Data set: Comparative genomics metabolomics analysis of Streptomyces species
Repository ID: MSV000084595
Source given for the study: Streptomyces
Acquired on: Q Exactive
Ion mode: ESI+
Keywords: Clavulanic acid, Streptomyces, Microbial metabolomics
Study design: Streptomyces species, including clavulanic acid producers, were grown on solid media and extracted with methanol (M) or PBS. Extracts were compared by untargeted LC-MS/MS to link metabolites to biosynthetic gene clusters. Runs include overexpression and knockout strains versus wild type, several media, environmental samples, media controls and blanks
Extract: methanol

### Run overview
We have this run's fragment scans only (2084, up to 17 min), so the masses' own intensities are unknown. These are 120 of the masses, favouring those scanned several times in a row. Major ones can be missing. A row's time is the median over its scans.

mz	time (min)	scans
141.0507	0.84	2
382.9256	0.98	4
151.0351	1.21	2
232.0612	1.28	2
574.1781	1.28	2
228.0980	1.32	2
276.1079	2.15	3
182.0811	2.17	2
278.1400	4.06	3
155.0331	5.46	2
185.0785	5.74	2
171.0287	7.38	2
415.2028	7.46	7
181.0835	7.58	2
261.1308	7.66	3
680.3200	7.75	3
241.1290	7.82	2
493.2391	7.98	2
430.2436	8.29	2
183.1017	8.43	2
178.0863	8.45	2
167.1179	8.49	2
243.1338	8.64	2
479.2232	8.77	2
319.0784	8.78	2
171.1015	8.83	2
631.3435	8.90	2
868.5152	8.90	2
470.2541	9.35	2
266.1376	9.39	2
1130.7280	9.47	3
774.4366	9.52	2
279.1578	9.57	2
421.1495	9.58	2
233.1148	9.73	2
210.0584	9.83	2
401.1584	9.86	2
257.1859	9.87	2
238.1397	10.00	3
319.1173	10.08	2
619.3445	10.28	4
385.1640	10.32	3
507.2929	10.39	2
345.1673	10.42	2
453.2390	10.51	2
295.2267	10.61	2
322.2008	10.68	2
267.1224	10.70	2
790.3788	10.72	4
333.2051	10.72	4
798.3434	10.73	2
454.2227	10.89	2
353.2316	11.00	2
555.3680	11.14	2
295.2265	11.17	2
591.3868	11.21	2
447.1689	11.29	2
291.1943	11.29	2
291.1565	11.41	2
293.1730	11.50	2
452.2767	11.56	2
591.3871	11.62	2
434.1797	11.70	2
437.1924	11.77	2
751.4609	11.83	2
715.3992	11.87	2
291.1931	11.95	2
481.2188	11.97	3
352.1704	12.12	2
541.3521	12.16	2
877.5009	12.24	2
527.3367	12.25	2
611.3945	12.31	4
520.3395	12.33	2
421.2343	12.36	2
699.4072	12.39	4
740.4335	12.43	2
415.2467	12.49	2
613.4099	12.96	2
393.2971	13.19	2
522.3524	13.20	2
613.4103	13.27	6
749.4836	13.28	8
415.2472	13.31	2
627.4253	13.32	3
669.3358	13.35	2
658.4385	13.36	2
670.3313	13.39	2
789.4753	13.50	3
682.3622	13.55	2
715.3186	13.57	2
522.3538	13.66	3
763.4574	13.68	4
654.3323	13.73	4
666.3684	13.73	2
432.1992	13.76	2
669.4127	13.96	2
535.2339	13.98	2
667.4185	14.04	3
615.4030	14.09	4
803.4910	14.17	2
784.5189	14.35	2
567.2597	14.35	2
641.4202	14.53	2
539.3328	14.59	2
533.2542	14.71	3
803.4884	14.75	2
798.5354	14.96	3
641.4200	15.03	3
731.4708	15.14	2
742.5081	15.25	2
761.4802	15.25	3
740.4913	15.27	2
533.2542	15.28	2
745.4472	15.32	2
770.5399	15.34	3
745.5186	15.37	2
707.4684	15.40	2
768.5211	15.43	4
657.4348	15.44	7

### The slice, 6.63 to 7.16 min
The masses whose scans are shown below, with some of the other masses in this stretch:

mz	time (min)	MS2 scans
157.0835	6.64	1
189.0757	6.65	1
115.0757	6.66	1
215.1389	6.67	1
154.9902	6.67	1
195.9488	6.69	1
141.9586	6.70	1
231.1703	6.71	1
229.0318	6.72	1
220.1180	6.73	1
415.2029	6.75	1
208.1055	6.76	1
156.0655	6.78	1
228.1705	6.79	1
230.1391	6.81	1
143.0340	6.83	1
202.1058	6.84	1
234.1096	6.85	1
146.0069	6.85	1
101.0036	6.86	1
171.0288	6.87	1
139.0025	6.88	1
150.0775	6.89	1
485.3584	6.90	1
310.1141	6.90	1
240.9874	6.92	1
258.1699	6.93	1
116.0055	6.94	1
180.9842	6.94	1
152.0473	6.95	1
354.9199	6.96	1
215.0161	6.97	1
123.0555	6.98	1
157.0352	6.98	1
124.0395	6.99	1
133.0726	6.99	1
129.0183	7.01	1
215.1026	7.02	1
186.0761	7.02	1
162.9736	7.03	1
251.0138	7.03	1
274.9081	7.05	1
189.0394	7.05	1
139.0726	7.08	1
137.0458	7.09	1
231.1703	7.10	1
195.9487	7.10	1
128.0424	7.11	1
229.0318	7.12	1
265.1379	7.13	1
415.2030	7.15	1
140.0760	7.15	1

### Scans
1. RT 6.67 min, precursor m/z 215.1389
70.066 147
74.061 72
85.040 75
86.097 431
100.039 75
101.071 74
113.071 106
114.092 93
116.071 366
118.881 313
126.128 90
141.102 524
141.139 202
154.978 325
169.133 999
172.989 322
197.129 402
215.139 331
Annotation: C10H19N2O3+; most likely C10H18N2O3 as [M+H]+. No structure assigned. (p = 0.94).
Assigned peaks: 215.139 C10H19N2O3+ (precursor); 197.129 C10H17N2O2+ loss of H2O; 169.133 C9H17N2O+ loss of CH2O2; 141.139 C8H17N2+ loss of C2H2O3; 141.102 C7H13N2O+ loss of C3H6O2; 126.128 C8H16N+ loss of C2H3NO3; 116.071 C5H10NO2+ loss of C5H9NO; 114.092 C6H12NO+; 113.071 C5H9N2O+; 101.071 C4H9N2O+; 100.039 C4H6NO2+; 86.097 C5H12N+; 85.040 C3H5N2O+; 74.061 C3H8NO+; 70.066 C4H8N+
Chance of each structure for C10H18N2O3 [M+H]+: CC(C)CC1NC(=O)C(C(C)O)NC1=O, p=13%; 3-butan-2-yl-6-(1-hydroxyethyl)piperazine-2,5-dione, CCC(C)C1NC(=O)C(C(C)O)NC1=O (in silico), p=7%; CC(C)CC1NC(C(C)C(=O)O)NC1=O, p=3%; other, p=77%

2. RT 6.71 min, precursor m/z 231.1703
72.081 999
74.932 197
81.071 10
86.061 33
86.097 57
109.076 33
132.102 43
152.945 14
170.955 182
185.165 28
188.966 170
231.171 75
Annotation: C11H23N2O3+; most likely C11H22N2O3 as [M+H]+. No structure assigned. (p = 0.94).
Assigned peaks: 231.171 C11H23N2O3+ (precursor); 132.102 C6H14NO2+ loss of C5H9NO; 86.097 C5H12N+; 72.081 C4H10N+
Chance of each structure for C11H22N2O3 [M+H]+: Valylleucine, CC(C)CC(NC(=O)C(N)C(C)C)C(=O)O, p=8%; ValylIsoleucine, CCC(C)C(NC(=O)C(N)C(C)C)C(=O)O, p=5%; other, p=87%

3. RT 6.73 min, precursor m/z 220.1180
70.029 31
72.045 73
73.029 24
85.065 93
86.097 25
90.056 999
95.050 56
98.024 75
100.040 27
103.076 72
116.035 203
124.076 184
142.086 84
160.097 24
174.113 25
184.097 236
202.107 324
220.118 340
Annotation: Level 2: pantothenic acid | C9H17NO5 | [M+H]+ | CC(C)(CO)C(O)C(=O)NCCC(=O)O.
Assigned peaks: 220.118 C9H18NO5+ (precursor); 202.107 C9H16NO4+ loss of H2O; 184.097 C9H14NO3+ loss of 2 H2O; 174.113 C8H16NO3+ loss of CH2O2; 160.097 C7H14NO3+ loss of C2H4O2; 142.086 C7H12NO2+ loss of C2H6O3; 124.076 C7H10NO+; 116.035 C4H6NO3+; 103.076 C5H11O2+; 100.040 C4H6NO2+; 98.024 C4H4NO2+; 95.050 C6H7O+; 90.056 C3H8NO2+; 86.097 C5H12N+; 85.065 C5H9O+; 73.029 C3H5O2+; 72.045 C3H6NO+; 70.029 C3H4NO+

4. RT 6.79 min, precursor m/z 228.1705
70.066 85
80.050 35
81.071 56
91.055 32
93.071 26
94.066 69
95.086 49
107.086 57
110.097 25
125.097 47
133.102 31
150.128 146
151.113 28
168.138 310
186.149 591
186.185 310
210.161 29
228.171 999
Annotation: Tentative composition C11H22N3O2+. (p = 0.80).
Assigned peaks: 228.171 C11H22N3O2+ (precursor); 210.161 C11H20N3O+ loss of H2O; 186.149 C10H20NO2+ loss of CH2N2; 168.138 C10H18NO+ loss of CH4N2O; 151.113 C10H15O+ loss of CH7N3O; 150.128 C10H16N+ loss of CH6N2O2; 133.102 C10H13+; 125.097 C8H13O+; 110.097 C7H12N+; 107.086 C8H11+; 95.086 C7H11+; 94.066 C6H8N+; 93.071 C7H9+; 91.055 C7H7+; 81.071 C6H9+; 80.050 C5H6N+; 70.066 C4H8N+

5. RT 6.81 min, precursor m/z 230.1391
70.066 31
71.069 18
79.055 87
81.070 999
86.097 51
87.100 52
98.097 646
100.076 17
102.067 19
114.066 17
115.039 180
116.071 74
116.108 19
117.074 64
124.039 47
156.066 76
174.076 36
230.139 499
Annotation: The ion is C11H20NO4+. (p = 0.99).
Assigned peaks: 230.139 C11H20NO4+ (precursor); 156.066 C7H10NO3+ loss of C4H10O; 124.039 C6H6NO2+; 116.071 C5H10NO2+; 115.039 C5H7O3+; 98.097 C6H12N+; 86.097 C5H12N+; 81.070 C6H9+; 79.055 C6H7+

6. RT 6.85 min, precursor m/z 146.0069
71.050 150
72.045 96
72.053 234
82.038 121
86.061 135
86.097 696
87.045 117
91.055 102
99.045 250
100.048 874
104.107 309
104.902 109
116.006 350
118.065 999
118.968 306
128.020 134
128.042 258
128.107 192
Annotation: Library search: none. No formula scored well.

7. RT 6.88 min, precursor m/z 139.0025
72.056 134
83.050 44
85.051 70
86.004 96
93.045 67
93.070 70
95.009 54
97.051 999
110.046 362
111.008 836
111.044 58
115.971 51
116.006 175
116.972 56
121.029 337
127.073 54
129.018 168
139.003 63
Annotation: The ion is C6H3O4+.

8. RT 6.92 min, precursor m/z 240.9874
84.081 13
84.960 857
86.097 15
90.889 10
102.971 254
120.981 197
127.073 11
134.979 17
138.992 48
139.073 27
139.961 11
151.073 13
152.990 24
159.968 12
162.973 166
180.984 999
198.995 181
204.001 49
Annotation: Reads as inorganic or metal-containing ion. (p = 0.80)

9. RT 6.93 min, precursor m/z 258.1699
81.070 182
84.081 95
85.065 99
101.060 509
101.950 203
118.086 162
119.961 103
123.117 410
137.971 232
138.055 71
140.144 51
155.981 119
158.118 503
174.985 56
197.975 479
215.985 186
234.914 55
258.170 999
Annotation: The ion is C13H24NO4+. (p = 0.94).
Assigned peaks: 258.170 C13H24NO4+ (precursor); 158.118 C8H16NO2+; 140.144 C9H18N+; 138.055 C7H8NO2+; 123.117 C9H15+; 118.086 C5H12NO2+; 101.060 C5H9O2+; 85.065 C5H9O+; 84.081 C5H10N+; 81.070 C6H9+
Chance of each structure for C13H23NO4 [M+H]+: 4-oxo-4-(2,2,6,6-tetramethylpiperidin-4-yl)oxybutanoic acid, CC1(C)CC(OC(=O)CCC(=O)O)CC(C)(C)N1, p=12%; other, p=88%

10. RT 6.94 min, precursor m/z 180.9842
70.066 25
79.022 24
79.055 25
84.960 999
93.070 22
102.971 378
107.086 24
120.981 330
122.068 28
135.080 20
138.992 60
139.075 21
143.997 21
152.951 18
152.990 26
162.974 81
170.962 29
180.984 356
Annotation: Reads as calcium adduct ion (CaC3H9O4S+). (p = 0.82)

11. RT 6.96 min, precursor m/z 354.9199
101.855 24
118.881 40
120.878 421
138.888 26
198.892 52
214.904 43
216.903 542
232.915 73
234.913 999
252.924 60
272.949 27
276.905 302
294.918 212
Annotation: Reads as inorganic or metal-containing ion. (p = 0.80)

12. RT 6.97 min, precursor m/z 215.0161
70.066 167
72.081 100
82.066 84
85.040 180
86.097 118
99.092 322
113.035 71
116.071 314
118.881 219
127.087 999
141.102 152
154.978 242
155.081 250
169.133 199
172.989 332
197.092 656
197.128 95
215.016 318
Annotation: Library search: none. No formula scored well.

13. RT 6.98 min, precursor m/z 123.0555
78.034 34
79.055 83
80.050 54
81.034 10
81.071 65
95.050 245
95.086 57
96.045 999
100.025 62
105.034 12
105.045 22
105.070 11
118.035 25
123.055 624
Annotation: The ion is C6H7N2O+. (p = 1.00).
Assigned peaks: 123.055 C6H7N2O+ (precursor); 96.045 C5H6NO+ loss of HCN; 80.050 C5H6N+ loss of HNCO

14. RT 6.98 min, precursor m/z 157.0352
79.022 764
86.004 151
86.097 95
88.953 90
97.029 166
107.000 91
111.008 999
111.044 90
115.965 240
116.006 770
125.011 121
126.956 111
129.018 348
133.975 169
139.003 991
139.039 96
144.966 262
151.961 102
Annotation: Tentative composition C4H13O2S2+. This spectrum alone may not be enough to confirm it. Much of the strong signal is not assigned to this ion.

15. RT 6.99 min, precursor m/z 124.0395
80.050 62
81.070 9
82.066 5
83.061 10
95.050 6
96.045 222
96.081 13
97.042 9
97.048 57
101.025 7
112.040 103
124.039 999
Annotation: C6H6NO2+; most likely C6H5NO2 as [M+H]+. No structure assigned. (p = 0.77).
Assigned peaks: 124.039 C6H6NO2+ (precursor); 96.045 C5H6NO+ loss of CO; 80.050 C5H6N+ loss of CO2

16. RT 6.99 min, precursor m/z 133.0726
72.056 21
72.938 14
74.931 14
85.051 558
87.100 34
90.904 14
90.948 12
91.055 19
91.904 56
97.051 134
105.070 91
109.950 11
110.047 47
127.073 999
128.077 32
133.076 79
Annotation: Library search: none. No formula scored well. Losses from the precursor: 2 H2O to 97.051.

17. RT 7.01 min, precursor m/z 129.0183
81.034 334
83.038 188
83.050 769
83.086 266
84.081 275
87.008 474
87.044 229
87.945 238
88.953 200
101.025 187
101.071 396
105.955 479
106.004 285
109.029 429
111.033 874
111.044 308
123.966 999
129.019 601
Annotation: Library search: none. No formula scored well. Losses from the precursor: C2H2O to 87.008. Low-mass fragments fit 87.008 C3H3O3+, 81.034 C5H5O+.

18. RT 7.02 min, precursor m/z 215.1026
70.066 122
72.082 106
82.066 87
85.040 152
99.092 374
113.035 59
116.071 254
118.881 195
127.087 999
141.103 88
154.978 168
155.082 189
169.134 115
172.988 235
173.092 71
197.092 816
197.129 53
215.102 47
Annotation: C9H15N2O4+; most likely C9H14N2O4 as [M+H]+. No structure assigned. (p = 0.97).
Assigned peaks: 215.102 C9H15N2O4+ (precursor); 197.092 C9H13N2O3+ loss of H2O; 173.092 C7H13N2O3+ loss of C2H2O; 155.082 C7H11N2O2+ loss of C2H4O2; 141.103 C7H13N2O+ loss of C2H2O3; 127.087 C6H11N2O+ loss of C3H4O3; 116.071 C5H10NO2+ loss of C4H5NO2; 113.035 C4H5N2O2+; 99.092 C5H11N2+; 85.040 C3H5N2O+; 82.066 C5H8N+; 72.082 C4H10N+; 70.066 C4H8N+
Chance of each structure for C9H14N2O4 [M+H]+: Cairomycin A, CC(C)C1NC(=O)C(CC(=O)O)NC1=O, p=10%; other, p=90%

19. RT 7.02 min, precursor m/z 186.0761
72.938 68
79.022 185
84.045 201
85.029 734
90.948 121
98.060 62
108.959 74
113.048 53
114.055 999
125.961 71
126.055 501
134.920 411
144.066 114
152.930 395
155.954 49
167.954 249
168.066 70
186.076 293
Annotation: The ion is C8H12NO4+. (p = 1.00).
Assigned peaks: 186.076 C8H12NO4+ (precursor); 168.066 C8H10NO3+ loss of H2O; 144.066 C6H10NO3+ loss of C2H2O; 126.055 C6H8NO2+ loss of C2H4O2; 114.055 C5H8NO2+ loss of C3H4O2; 98.060 C5H8NO+ loss of C3H4O3; 85.029 C4H5O2+; 84.045 C4H6NO+

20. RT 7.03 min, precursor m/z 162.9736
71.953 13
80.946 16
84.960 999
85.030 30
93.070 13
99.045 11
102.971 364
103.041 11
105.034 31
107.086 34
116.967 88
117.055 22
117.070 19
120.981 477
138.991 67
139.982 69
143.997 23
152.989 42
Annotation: Reads as calcium adduct ion (CaC3H7O3S+). (p = 0.65)

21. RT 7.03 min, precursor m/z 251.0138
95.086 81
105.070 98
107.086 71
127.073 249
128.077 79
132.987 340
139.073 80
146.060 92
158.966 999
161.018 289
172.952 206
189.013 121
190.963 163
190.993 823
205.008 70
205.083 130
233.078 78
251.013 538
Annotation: Reads as calcium adduct ion (CaC6H13NO5S+). (p = 0.61)

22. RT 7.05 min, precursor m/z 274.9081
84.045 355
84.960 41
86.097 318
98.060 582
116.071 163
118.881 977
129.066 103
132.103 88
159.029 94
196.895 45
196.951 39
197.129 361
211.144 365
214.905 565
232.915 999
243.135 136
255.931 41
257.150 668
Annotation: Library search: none. No formula scored well.

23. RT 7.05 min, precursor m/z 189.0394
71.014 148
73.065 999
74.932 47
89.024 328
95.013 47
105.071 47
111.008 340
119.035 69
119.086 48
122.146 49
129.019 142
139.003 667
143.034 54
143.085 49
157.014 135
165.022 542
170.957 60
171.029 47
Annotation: The ion is C7H9O6+. (p = 0.99).
Assigned peaks: 171.029 C7H7O5+ loss of H2O; 157.014 C6H5O5+ loss of CH4O; 143.034 C6H7O4+ loss of CH2O2; 129.019 C5H5O4+ loss of C2H4O2; 119.035 C4H7O4+ loss of C3H2O2; 111.008 C5H3O3+ loss of C2H6O3; 95.013 C5H3O2+ loss of C2H6O4; 89.024 C3H5O3+; 73.065 C4H9O+; 71.014 C3H3O2+

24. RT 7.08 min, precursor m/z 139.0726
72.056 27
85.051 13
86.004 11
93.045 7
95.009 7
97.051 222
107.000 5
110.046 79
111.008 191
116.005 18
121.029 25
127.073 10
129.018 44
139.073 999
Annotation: Tentative composition C4H7N6+. (p = 0.52).
Chance of each structure: 6-(methylideneamino)-1,3,5-triazine-2,4-diamine, C=Nc1nc(N)nc(N)n1 as [M+H]+, p=13%; [(4,6-diamino-1,3,5-triazin-2-yl)amino]methanol, Nc1nc(N)nc(NCO)n1 as [M+H-H2O]+, p=12%; 5,6-diiminopyrimidine-2,4-diamine, N=C1N=C(N)N=C(N)C1=N as [M+H]+, p=9%; other, p=66%

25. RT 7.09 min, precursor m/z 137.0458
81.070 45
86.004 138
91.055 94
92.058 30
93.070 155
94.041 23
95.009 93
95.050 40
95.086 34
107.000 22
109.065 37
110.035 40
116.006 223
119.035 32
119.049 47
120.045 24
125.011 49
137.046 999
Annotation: The ion is C5H5N4O+. This scan alone may not settle the call.

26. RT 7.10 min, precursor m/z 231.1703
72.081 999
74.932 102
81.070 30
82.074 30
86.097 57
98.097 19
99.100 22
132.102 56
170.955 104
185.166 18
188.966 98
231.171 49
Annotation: C11H23N2O3+; most likely C11H22N2O3 as [M+H]+. No structure assigned. (p = 0.96).
Assigned peaks: 231.171 C11H23N2O3+ (precursor); 132.102 C6H14NO2+ loss of C5H9NO; 86.097 C5H12N+; 72.081 C4H10N+
Chance of each structure for C11H22N2O3 [M+H]+: Valylleucine, CC(C)CC(NC(=O)C(N)C(C)C)C(=O)O, p=8%; ValylIsoleucine, CCC(C)C(NC(=O)C(N)C(C)C)C(=O)O, p=5%; other, p=87%

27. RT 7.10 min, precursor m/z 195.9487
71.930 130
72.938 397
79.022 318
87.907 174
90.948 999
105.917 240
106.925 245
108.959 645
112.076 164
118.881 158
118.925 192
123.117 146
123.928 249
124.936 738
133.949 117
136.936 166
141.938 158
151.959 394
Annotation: Reads as inorganic or metal-containing ion. (p = 0.80)

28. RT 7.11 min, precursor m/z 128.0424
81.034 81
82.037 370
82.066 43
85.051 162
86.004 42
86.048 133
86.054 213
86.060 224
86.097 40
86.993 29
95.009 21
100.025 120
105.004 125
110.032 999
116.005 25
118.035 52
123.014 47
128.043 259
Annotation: Tentative composition C6H7O3+. What was isolated is the M+1 isotope of that ion.

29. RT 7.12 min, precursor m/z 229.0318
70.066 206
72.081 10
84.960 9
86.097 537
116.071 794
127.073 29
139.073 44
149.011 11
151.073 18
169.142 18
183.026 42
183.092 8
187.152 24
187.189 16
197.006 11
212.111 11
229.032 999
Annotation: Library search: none. No formula scored well.

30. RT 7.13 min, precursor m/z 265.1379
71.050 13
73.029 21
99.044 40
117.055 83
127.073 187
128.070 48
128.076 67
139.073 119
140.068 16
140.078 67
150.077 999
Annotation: C7H13N12+; most likely C7H12N12 as [M+H]+. No structure assigned. (p = 0.89).
Chance of each structure for C7H12N12 [M+H]+: Nc1nc(N)nc(NCNc2nc(N)nc(N)n2)n1, p=60%; other, p=40%

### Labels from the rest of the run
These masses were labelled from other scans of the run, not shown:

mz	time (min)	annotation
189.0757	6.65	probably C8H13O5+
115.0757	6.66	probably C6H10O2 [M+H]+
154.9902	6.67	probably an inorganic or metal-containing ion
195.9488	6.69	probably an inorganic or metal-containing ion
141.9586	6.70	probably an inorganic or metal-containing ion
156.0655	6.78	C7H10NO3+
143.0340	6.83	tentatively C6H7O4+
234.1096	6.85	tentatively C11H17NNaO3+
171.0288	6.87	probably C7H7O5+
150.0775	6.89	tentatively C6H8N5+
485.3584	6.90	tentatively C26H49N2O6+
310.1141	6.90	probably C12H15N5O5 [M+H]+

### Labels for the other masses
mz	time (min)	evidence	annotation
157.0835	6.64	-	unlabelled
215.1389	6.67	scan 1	probably C10H18N2O3 [M+H]+
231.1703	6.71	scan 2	probably C11H22N2O3 [M+H]+
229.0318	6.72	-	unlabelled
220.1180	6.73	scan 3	putatively pantothenic acid, C9H17NO5 [M+H]+
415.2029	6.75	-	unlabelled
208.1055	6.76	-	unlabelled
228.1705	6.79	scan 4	tentatively C11H22N3O2+
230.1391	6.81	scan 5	C11H20NO4+
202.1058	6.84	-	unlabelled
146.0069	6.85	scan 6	unlabelled
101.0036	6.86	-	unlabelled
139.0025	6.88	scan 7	probably C6H3O4+
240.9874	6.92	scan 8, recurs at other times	probably an inorganic or metal-containing ion (perhaps background, or a peak's tail)
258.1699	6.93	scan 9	C13H24NO4+
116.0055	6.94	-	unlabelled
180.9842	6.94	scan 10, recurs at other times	probably a calcium adduct ion (perhaps background, or a peak's tail)
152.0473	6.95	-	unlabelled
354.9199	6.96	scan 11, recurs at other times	probably an inorganic or metal-containing ion (perhaps background, or a peak's tail)
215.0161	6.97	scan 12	unlabelled
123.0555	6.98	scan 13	C6H7N2O+
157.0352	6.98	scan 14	tentatively C4H13O2S2+ (the spectrum may be mixed)
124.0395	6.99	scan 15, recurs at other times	probably C6H5NO2 [M+H]+ (perhaps background, or a peak's tail)
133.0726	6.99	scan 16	unlabelled
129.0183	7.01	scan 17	unlabelled
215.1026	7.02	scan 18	probably C9H14N2O4 [M+H]+
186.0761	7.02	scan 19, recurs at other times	C8H12NO4+ (perhaps background, or a peak's tail)
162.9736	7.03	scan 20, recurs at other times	probably a calcium adduct ion (perhaps background, or a peak's tail)
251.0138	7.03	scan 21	probably a calcium adduct ion
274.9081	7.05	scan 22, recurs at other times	unlabelled (perhaps background, or a peak's tail)
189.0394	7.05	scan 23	C7H9O6+
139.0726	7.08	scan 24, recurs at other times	tentatively C4H7N6+ (perhaps background, or a peak's tail)
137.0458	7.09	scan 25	probably C5H5N4O+
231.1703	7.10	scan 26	probably C11H22N2O3 [M+H]+
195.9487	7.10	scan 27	probably an inorganic or metal-containing ion
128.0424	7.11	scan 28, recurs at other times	perhaps an isotope peak of C6H7O3+ (perhaps background, or a peak's tail)
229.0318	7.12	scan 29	unlabelled
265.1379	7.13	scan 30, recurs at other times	probably C7H12N12 [M+H]+ (perhaps background, or a peak's tail)
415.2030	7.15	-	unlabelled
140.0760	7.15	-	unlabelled